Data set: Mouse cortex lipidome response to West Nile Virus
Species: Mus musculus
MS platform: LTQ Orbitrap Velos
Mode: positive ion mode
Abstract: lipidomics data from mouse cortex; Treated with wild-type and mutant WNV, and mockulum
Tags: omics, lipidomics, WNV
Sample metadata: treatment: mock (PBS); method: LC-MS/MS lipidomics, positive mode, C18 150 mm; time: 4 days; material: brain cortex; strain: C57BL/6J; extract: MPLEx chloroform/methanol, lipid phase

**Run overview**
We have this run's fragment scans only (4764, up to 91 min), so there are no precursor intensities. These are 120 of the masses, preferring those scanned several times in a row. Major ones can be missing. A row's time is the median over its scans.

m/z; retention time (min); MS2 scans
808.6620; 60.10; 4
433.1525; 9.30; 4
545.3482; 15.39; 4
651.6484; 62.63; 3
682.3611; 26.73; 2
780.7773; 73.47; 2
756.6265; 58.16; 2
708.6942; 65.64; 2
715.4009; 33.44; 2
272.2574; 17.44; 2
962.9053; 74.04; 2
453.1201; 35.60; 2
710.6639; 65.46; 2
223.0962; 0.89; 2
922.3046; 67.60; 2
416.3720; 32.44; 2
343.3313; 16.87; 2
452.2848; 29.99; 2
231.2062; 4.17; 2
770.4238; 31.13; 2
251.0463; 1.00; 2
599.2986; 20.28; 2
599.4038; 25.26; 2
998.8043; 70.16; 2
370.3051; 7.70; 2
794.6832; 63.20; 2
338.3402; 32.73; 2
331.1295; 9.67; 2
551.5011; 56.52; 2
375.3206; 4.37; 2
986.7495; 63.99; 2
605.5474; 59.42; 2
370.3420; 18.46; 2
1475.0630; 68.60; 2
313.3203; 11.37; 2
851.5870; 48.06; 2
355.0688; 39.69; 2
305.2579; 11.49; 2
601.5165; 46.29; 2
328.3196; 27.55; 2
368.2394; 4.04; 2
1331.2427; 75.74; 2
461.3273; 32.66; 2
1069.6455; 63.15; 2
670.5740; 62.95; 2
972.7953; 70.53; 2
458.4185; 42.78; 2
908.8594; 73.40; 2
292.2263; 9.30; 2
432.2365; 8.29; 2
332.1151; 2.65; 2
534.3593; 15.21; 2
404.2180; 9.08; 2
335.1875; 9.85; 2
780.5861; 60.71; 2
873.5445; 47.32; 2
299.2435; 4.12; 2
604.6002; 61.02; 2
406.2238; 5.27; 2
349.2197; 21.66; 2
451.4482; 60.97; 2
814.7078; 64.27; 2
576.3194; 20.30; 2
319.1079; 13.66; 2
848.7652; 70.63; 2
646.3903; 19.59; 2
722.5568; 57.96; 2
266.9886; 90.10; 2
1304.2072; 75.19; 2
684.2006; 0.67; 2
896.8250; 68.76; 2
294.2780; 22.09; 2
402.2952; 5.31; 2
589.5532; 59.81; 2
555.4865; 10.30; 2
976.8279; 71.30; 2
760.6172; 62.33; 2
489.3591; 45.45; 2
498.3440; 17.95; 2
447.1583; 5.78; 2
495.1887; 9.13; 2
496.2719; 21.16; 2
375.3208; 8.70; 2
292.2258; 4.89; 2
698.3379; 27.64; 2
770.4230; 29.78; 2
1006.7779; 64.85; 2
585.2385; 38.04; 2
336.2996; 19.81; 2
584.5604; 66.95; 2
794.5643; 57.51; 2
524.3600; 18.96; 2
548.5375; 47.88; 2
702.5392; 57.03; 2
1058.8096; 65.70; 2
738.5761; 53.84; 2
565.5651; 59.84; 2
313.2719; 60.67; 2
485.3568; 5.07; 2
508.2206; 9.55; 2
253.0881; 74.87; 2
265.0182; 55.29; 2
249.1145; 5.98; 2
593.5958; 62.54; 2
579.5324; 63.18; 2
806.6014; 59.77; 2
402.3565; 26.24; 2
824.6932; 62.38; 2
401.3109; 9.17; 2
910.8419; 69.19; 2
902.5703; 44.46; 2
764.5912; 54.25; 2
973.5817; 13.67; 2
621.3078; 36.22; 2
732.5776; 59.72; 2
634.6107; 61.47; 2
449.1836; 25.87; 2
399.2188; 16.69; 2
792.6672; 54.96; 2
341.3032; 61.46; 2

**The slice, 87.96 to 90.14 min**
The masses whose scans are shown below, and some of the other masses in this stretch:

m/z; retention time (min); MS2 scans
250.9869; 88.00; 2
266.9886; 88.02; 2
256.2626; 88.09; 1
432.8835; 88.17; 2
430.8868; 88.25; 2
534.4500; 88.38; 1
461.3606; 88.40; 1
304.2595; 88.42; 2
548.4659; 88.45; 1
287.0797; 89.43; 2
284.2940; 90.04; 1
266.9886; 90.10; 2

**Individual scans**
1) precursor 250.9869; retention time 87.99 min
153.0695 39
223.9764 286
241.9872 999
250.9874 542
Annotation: Reads as inorganic or metal-containing ion.

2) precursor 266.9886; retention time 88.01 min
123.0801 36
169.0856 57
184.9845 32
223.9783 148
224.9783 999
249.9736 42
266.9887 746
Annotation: Reads as inorganic or metal-containing ion.

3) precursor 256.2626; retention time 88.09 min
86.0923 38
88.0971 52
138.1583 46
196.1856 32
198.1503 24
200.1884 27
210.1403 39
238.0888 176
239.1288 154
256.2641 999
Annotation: Best ion formula, uncertain: C16H34NO+.

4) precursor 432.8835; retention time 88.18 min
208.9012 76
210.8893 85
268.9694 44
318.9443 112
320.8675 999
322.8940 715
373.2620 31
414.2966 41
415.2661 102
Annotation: Reads as inorganic or metal-containing ion. This scan alone may not settle the call.

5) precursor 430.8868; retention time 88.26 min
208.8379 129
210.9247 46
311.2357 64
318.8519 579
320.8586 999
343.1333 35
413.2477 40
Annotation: Reads as inorganic or metal-containing ion. This scan alone may not settle the call.

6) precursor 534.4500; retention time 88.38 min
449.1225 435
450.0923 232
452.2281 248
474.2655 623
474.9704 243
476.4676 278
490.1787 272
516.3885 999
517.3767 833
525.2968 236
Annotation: Best ion formula, uncertain: C33H60NO4+. This scan alone may not settle the call. Much of the strong signal is not assigned to this ion.

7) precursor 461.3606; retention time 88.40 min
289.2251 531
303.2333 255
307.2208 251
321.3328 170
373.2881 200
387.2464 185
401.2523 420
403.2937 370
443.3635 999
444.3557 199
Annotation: Best ion formula, uncertain: C29H49O4+. This scan alone may not settle the call.

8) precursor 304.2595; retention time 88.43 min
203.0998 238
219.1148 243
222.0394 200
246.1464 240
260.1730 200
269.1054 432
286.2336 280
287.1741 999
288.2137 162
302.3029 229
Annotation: Composition C18H35NNaO+; not identified further. Another ion of the same compound would help confirm this.

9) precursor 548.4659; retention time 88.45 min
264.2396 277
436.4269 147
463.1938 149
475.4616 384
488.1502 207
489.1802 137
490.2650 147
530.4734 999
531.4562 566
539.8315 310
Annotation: Best ion formula, uncertain: C34H62NO4+. Much of the strong signal is not assigned to this ion.

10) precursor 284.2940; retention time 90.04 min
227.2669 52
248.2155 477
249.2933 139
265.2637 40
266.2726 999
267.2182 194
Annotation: Best ion formula, uncertain: C18H38NO+.

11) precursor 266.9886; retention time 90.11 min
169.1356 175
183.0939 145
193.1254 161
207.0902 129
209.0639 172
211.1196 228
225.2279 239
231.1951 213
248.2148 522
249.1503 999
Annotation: Reads as inorganic or metal-containing ion. This scan alone may not settle the call.

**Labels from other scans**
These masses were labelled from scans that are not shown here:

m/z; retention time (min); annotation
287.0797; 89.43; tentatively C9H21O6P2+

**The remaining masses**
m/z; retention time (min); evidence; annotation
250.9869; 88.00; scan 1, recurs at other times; probably an inorganic or metal-containing ion (perhaps background, or a peak's tail)
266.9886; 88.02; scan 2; probably an inorganic or metal-containing ion
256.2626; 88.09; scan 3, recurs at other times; tentatively C16H34NO+ (perhaps background, or a peak's tail)
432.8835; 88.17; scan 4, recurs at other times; probably an inorganic or metal-containing ion (perhaps background, or a peak's tail)
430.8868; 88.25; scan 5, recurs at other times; probably an inorganic or metal-containing ion (perhaps background, or a peak's tail)
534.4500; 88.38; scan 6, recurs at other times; tentatively C33H60NO4+ (the spectrum may be mixed) (perhaps background, or a peak's tail)
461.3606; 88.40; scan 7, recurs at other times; tentatively C29H49O4+ (perhaps background, or a peak's tail)
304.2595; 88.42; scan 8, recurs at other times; probably C18H35NNaO+ (perhaps background, or a peak's tail)
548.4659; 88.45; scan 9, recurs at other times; tentatively C34H62NO4+ (the spectrum may be mixed) (perhaps background, or a peak's tail)
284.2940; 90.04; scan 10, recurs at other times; tentatively C18H38NO+ (perhaps background, or a peak's tail)
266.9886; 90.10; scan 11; probably an inorganic or metal-containing ion